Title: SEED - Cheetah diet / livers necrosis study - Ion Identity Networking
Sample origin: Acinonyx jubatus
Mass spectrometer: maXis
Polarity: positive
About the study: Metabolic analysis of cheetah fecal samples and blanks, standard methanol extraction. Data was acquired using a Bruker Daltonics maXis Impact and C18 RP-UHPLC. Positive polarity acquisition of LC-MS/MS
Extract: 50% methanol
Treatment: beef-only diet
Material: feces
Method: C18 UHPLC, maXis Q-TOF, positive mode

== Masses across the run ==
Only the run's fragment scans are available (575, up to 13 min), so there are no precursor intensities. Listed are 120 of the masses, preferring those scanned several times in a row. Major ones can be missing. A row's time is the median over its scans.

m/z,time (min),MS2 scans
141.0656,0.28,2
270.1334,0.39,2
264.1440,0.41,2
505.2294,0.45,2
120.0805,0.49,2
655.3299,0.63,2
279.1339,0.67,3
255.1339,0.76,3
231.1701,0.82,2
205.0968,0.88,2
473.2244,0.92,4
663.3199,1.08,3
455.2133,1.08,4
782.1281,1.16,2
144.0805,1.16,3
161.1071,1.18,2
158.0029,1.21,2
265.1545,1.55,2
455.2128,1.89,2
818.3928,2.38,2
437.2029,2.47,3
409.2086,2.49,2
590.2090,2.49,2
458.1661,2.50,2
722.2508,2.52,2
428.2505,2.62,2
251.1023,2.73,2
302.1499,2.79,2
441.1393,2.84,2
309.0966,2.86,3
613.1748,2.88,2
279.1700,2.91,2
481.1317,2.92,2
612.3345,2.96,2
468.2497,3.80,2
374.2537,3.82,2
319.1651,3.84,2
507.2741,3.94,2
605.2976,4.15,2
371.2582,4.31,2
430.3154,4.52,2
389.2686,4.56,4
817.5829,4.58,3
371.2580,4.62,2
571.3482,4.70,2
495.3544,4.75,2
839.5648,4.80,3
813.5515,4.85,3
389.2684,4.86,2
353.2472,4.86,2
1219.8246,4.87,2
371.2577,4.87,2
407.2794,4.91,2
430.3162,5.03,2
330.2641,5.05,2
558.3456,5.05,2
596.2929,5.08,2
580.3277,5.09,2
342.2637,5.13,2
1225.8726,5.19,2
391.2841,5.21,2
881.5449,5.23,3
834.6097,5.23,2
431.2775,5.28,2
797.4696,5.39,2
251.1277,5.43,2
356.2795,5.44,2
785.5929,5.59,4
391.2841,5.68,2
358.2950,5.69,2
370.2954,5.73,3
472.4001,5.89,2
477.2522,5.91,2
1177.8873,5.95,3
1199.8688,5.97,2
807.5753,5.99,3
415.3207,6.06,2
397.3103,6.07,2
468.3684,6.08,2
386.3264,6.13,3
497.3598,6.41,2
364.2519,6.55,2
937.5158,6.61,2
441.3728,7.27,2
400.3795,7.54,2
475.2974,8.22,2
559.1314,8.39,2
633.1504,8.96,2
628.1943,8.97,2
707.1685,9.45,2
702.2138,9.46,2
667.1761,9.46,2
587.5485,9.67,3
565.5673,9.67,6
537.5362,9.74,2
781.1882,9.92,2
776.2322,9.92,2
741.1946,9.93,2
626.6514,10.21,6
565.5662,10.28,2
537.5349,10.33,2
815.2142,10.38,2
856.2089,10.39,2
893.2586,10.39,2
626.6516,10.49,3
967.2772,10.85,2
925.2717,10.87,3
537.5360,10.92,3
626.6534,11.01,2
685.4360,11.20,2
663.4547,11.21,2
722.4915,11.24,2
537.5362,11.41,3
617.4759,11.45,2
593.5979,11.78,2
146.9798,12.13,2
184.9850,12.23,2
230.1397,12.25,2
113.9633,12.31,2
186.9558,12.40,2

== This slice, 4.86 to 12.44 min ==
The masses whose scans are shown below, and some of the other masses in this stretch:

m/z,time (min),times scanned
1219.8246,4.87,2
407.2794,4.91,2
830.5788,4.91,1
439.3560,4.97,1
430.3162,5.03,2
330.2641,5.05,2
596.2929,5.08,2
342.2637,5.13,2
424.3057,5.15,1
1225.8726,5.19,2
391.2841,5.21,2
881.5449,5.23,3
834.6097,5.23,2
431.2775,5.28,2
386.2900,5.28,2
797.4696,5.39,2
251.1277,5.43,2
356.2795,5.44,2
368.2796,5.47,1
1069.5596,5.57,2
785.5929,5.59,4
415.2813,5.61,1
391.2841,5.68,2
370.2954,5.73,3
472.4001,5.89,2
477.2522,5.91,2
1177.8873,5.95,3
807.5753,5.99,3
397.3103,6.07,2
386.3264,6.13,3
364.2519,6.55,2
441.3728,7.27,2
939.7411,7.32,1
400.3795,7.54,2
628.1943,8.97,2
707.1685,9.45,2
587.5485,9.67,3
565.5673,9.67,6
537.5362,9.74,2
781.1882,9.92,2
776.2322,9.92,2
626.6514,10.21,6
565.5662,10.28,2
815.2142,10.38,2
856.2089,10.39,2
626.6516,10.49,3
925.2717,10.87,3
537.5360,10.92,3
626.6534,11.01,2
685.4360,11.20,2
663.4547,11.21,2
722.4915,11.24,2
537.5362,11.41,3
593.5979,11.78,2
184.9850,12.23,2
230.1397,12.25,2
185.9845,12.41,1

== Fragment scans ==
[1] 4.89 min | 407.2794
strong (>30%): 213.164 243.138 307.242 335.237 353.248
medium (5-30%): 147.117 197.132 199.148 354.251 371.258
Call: [M+H]+, C24H38O5, C1(O)CCC2(C)C(C1)CC(O)C1C2CC(=O)C2(C)C(C(C)CCC(=O)O)CCC12, 3-alpha-7-beta-12-keto [level 2].
Fragment ions:
  371.258: C24H35O3+ (2 H2O lost)
  353.248: C24H33O2+ (3 H2O lost)
  335.237: C24H31O+
  307.242: C23H31+
  213.164: C16H21+ (C8H18O5 lost)
  199.148: C15H19+
  197.132: C15H17+
  147.117: C11H15+

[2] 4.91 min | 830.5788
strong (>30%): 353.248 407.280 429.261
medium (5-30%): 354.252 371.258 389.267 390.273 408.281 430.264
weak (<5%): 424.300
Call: Elutes with scan 1, and the two masses fit one molecule, C24H38O5, as [M+H]+ there and [2M+NH4]+ here. The ion is then C48H80NO10+.
Fragment ions:
  429.261: C26H37O5+
  424.300: C31H38N+
  407.280: C24H39O5+
  389.267: C24H37O4+
  371.258: C24H35O3+
  353.248: C24H33O2+

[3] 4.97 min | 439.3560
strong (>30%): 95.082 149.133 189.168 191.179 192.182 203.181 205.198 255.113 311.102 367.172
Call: Ion formula C30H47O2+; adduct and structure open. Much of the strong signal is not assigned to this ion.

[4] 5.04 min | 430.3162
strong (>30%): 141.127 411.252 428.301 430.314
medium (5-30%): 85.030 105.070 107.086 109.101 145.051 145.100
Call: Ion formula C23H44NO6+; adduct and structure open. A better scan would help confirm this.

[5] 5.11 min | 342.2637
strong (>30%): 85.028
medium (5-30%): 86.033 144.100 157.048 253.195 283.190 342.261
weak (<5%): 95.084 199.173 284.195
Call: Ion formula C19H36NO4+; adduct and structure open. A better scan would help confirm this. (p = 0.98).
Fragment ions:
  342.261: precursor
  283.190: C16H27O4+ (C3H9N lost)
  253.195: C19H25+
  85.028: C4H5O2+

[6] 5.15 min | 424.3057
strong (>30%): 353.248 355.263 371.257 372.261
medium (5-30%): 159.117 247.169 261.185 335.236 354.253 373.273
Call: [M+NH4]+ of C24H38O5; probably 3-Dehydrocholic acid, CC(CCC(=O)O)C1CCC2C3C(O)CC4CC(=O)CCC4(C)C3CC(O)C12C or a near isomer. (p = 0.83). Likely class: Steroids and steroid derivatives.
Ranked candidates for C24H38O5 [M+NH4]+:
  3-Dehydrocholic acid, CC(CCC(=O)O)C1CCC2C3C(O)CC4CC(=O)CCC4(C)C3CC(O)C12C (37%)
  something else (63%)
Fragment ions:
  371.257: C24H35O3+ (2 H2O + NH3 lost)
  353.248: C24H33O2+
  335.236: C24H31O+
  261.185: C17H25O2+ (C7H17NO3 lost)
  247.169: C16H23O2+ (C8H19NO3 lost)
  159.117: C12H15+

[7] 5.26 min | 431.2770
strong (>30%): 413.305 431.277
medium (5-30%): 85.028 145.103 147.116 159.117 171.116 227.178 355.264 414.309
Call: Best ion formula, uncertain: C24H40NaO5+. (p = 0.79).
Fragment ions:
  431.277: precursor
  355.264: C24H35O2+
  227.178: C17H23+
  171.116: C13H15+
  159.117: C12H15+
  147.116: C11H15+
  85.028: C4H5O2+

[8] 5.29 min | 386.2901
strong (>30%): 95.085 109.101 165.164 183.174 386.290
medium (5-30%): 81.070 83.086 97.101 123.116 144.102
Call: Likely formula C21H39NO5 ([M+H]+, ion C21H40NO5+). (p = 0.85).
Fragment ions:
  386.290: precursor
  183.174: C12H23O+
  165.164: C12H21+
  144.102: C7H14NO2+
  123.116: C9H15+
  109.101: C8H13+
  97.101: C7H13+
  95.085: C7H11+
  83.086: C6H11+
  81.070: C6H9+

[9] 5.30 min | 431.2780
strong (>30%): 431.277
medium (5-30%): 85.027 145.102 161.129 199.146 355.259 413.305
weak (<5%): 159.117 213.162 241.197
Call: Best ion formula, uncertain: C26H39O5+.

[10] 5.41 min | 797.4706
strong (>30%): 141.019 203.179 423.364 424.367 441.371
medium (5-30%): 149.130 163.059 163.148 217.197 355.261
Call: Ion formula C42H69O14+; adduct and structure open. (p = 1.00). Likely class: Prenol lipids.
Fragment ions:
  441.371: C30H49O2+
  355.261: C24H35O2+
  203.179: C15H23+
  163.148: C12H19+
  163.059: C6H11O5+
  141.019: C6H5O4+

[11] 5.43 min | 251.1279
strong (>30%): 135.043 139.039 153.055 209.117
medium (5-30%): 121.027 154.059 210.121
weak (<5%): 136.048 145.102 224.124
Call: Likely formula C14H18O4 ([M+H]+, ion C14H19O4+). (p = 0.79).
Fragment ions:
  209.117: C12H17O3+ (C2H2O lost)
  153.055: C8H9O3+ (C6H10O lost)
  139.039: C7H7O3+ (C7H12O lost)
  135.043: C8H7O2+ (C6H12O2 lost)
  121.027: C7H5O2+ (C7H14O2 lost)

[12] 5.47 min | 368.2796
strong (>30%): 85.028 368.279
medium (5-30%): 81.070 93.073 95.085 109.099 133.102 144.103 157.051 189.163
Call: Ion formula C21H38NO4+; adduct and structure open. A better scan would help confirm this. (p = 0.98).
Fragment ions:
  368.279: precursor
  189.163: C14H21+ (C7H17NO4 lost)
  95.085: C7H11+
  85.028: C4H5O2+
  81.070: C6H9+

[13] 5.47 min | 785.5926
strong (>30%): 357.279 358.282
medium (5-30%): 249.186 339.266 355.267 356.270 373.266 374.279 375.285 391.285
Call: Ion formula C48H81O8+; adduct and structure open. A better scan would help confirm this. (p = 0.97).
Fragment ions:
  391.285: C24H39O4+
  357.279: C24H37O2+

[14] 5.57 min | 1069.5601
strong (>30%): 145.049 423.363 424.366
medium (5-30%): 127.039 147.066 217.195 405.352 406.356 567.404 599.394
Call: [M+H]+ of C54H84O21; probably Soyasaponin bg, CC1=C(O)C(=O)CC(OC2CC(C)(C)CC3C4=CCC5C6(C)CCC(OC7OC(C(=O)O)C(O)C(O)C7OC7OC(CO)C(O)C(O)C7OC7OC(C)C(O)C(O)C7O)C(C)(CO)C6CCC5(C)C4(C)CCC23C)O1 or a near isomer. (p = 0.72).
Fragment ions:
  599.394: C36H55O7+
  423.363: C30H47O+
  405.352: C30H45+
  217.195: C16H25+
  147.066: C6H11O4+
  145.049: C6H9O4+
  127.039: C6H7O3+

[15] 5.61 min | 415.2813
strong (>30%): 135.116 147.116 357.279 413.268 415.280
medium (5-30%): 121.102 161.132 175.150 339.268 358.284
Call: [M+Na]+ of C24H40O4: Deoxycholic acid, CC(CCC(=O)O)C1CCC2C3CCC4CC(O)CCC4(C)C3CC(O)C12C, or an isomer much like it. (p = 0.93).
Ranked candidates for C24H40O4 [M+Na]+:
  Deoxycholic acid, CC(CCC(=O)O)C1CCC2C3CCC4CC(O)CCC4(C)C3CC(O)C12C (45%)
  CC(CCC(=O)O)C1CCC2C3CCC4CC(O)CCC4(C)C3C(O)CC12C (6%)
  ChenoDeoxyCholic acid, CC(CCC(=O)O)C1CCC2C3C(O)CC4CC(O)CCC4(C)C3CCC12C (5%)
  CC(CCC(=O)O)C1CC(O)C2C3CCC4CC(O)CCC4(C)C3CCC12C (3%)
  Avideoxycholic acid, CC(CCC(=O)O)C1C(O)CC2C3CCC4CC(O)CCC4(C)C3CCC21C (3%)
  something else (38%)
Fragment ions:
  415.280: precursor
  357.279: C24H37O2+
  339.268: C24H35O+
  161.132: C12H17+
  147.116: C11H15+
  135.116: C10H15+

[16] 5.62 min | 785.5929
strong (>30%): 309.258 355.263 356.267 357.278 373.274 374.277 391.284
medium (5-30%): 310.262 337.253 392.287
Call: Appears at about the same time as scan 15, and together they fit one molecule, C24H40O4, as [M+Na]+ there and [2M+H]+ here. That would make the ion C48H81O8+.
Fragment ions:
  391.284: C24H39O4+
  373.274: C24H37O3+
  357.278: C24H37O2+
  355.263: C24H35O2+
  337.253: C24H33O+
  309.258: C23H33+

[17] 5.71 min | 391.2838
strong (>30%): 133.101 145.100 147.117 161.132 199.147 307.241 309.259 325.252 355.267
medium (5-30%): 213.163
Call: Tentatively 12-Ketolithocholic acid, CC(CCC(=O)O)C1CCC2C3CCC4CC(O)CCC4(C)C3CC(=O)C12C (C24H38O4, [M+H]+). (p = 0.51).
Ranked candidates for C24H38O4 [M+H]+:
  12-Ketolithocholic acid, CC(CCC(=O)O)C1CCC2C3CCC4CC(O)CCC4(C)C3CC(=O)C12C (51%)
  7beta-Hydroxy-12-oxo-5beta-cholan-24-oic Acid, CC(CCC(=O)O)C1CCC2C3C(O)CC4CCCCC4(C)C3CC(=O)C12C (4%)
  something else (45%)
Fragment ions:
  325.252: C23H33O+
  307.241: C23H31+
  213.163: C16H21+ (C8H18O4 lost)
  199.147: C15H19+ (C9H20O4 lost)
  161.132: C12H17+
  147.117: C11H15+
  145.100: C11H13+
  133.101: C10H13+

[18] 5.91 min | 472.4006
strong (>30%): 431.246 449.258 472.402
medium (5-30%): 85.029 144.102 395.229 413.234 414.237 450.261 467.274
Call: By mass alone: 144.102 C7H14NO2+, 85.029 C4H5O2+. No confident formula. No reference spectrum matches.

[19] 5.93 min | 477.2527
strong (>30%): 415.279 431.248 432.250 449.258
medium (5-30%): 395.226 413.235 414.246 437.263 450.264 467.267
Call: Mass differences fit CO to 449.258, CH2O2 to 431.248, CH2O2 + H2O to 413.235. No confident formula. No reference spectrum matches.

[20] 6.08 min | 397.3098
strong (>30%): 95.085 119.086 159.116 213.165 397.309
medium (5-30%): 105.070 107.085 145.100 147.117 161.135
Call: Ion formula C27H41O2+; adduct and structure open. (p = 0.99).
Fragment ions:
  397.309: precursor
  159.116: C12H15+
  147.117: C11H15+
  119.086: C9H11+
  107.085: C8H11+
  105.070: C8H9+
  95.085: C7H11+

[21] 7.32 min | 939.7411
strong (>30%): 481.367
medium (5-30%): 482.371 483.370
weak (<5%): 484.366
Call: Best ion formula, uncertain: C60H100NaO6+. (p = 0.60).
Fragment ions:
  481.367: C32H49O3+

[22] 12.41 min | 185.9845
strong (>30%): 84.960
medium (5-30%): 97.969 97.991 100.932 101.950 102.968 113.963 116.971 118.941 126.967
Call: Likely inorganic or metal-containing ion. (p = 0.80)

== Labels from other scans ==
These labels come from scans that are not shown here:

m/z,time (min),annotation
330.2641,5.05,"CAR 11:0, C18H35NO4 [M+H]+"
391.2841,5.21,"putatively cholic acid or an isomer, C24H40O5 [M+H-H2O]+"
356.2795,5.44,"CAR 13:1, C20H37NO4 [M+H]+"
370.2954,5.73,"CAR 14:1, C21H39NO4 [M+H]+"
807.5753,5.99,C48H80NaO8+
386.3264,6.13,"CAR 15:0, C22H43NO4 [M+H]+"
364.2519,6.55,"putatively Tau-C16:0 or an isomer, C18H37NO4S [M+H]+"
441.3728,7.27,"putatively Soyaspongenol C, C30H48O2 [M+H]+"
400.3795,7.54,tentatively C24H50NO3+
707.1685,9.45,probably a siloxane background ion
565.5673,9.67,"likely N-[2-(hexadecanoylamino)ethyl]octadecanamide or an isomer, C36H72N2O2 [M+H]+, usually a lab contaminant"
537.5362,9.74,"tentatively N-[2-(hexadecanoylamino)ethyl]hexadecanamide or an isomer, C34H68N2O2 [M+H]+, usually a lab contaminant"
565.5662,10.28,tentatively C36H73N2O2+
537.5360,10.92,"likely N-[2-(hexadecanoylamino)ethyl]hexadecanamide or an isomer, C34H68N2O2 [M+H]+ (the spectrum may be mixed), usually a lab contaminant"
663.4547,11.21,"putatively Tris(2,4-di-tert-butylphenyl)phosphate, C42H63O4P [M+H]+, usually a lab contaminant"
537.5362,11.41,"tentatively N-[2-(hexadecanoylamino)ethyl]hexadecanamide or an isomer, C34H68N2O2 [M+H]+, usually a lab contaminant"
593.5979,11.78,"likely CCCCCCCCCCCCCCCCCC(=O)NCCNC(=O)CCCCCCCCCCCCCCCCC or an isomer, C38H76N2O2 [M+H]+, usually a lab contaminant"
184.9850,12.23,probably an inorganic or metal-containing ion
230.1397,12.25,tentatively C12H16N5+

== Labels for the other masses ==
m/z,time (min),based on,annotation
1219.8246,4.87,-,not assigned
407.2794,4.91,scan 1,"putatively 3-alpha-7-beta-12-keto, C24H38O5 [M+H]+"
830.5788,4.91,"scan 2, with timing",probably [2M+NH4]+ of the molecule that gives 407.2794 (putatively 3-alpha-7-beta-12-keto)
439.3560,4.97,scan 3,probably C30H47O2+ (the spectrum may be mixed)
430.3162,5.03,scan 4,probably C23H44NO6+
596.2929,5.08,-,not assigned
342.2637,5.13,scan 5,probably C19H36NO4+
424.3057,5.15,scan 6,"likely 3-Dehydrocholic acid or an isomer, C24H38O5 [M+NH4]+"
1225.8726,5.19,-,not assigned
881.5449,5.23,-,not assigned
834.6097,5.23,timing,probably [2M+NH4]+ of the molecule that gives 391.2841 (putatively cholic acid or an isomer)
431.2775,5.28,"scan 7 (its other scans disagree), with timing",probably [M+Na]+ of the molecule that gives 391.2841 (putatively cholic acid or an isomer)
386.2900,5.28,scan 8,probably C21H39NO5 [M+H]+
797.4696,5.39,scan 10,C42H69O14+
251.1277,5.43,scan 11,probably C14H18O4 [M+H]+
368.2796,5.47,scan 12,probably C21H38NO4+
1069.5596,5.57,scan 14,"likely Soyasaponin bg or an isomer, C54H84O21 [M+H]+"
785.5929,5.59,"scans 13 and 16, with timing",probably [2M+H]+ of the molecule that gives 415.2813 (Deoxycholic acid or an isomer)
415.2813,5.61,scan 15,"Deoxycholic acid or an isomer, C24H40O4 [M+Na]+"
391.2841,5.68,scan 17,"tentatively 12-Ketolithocholic acid, C24H38O4 [M+H]+"
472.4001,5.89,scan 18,not assigned
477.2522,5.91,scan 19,not assigned
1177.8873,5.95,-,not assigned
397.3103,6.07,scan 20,C27H41O2+
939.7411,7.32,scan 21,tentatively C60H100NaO6+
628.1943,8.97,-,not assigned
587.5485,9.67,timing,"probably [M+Na]+ of the molecule that gives 565.5673 (likely N-[2-(hexadecanoylamino)ethyl]octadecanamide or an isomer), usually a lab contaminant"
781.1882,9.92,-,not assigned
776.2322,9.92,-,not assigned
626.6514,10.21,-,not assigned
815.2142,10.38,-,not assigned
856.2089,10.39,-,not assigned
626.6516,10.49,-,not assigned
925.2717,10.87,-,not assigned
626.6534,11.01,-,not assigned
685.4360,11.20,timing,"probably [M+Na]+ of the molecule that gives 663.4547 (putatively Tris(2,4-di-tert-butylphenyl)phosphate), usually a lab contaminant"
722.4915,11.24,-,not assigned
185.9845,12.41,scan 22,probably an inorganic or metal-containing ion

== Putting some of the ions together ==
- At 4.91 min, 2 masses probably come from one molecule, putatively 3-alpha-7-beta-12-keto (C24H38O5): 407.2794 [M+H]+ and 830.5788 [2M+NH4]+.
- At 5.21 min, 3 masses probably come from one molecule, putatively cholic acid or an isomer (C24H40O5): 391.2841 [M+H-H2O]+, 431.2775 [M+Na]+ and 834.6097 [2M+NH4]+.
- At 5.61 min, 2 masses probably come from one molecule, Deoxycholic acid or an isomer (C24H40O4): 415.2813 [M+Na]+ and 785.5929 [2M+H]+.
- At 9.67 min, 2 masses probably come from one molecule, likely N-[2-(hexadecanoylamino)ethyl]octadecanamide or an isomer (C36H72N2O2), usually a lab contaminant: 565.5673 [M+H]+ and 587.5485 [M+Na]+.
- At 11.21 min, 2 masses probably come from one molecule, putatively Tris(2,4-di-tert-butylphenyl)phosphate (C42H63O4P), usually a lab contaminant: 663.4547 [M+H]+ and 685.4360 [M+Na]+.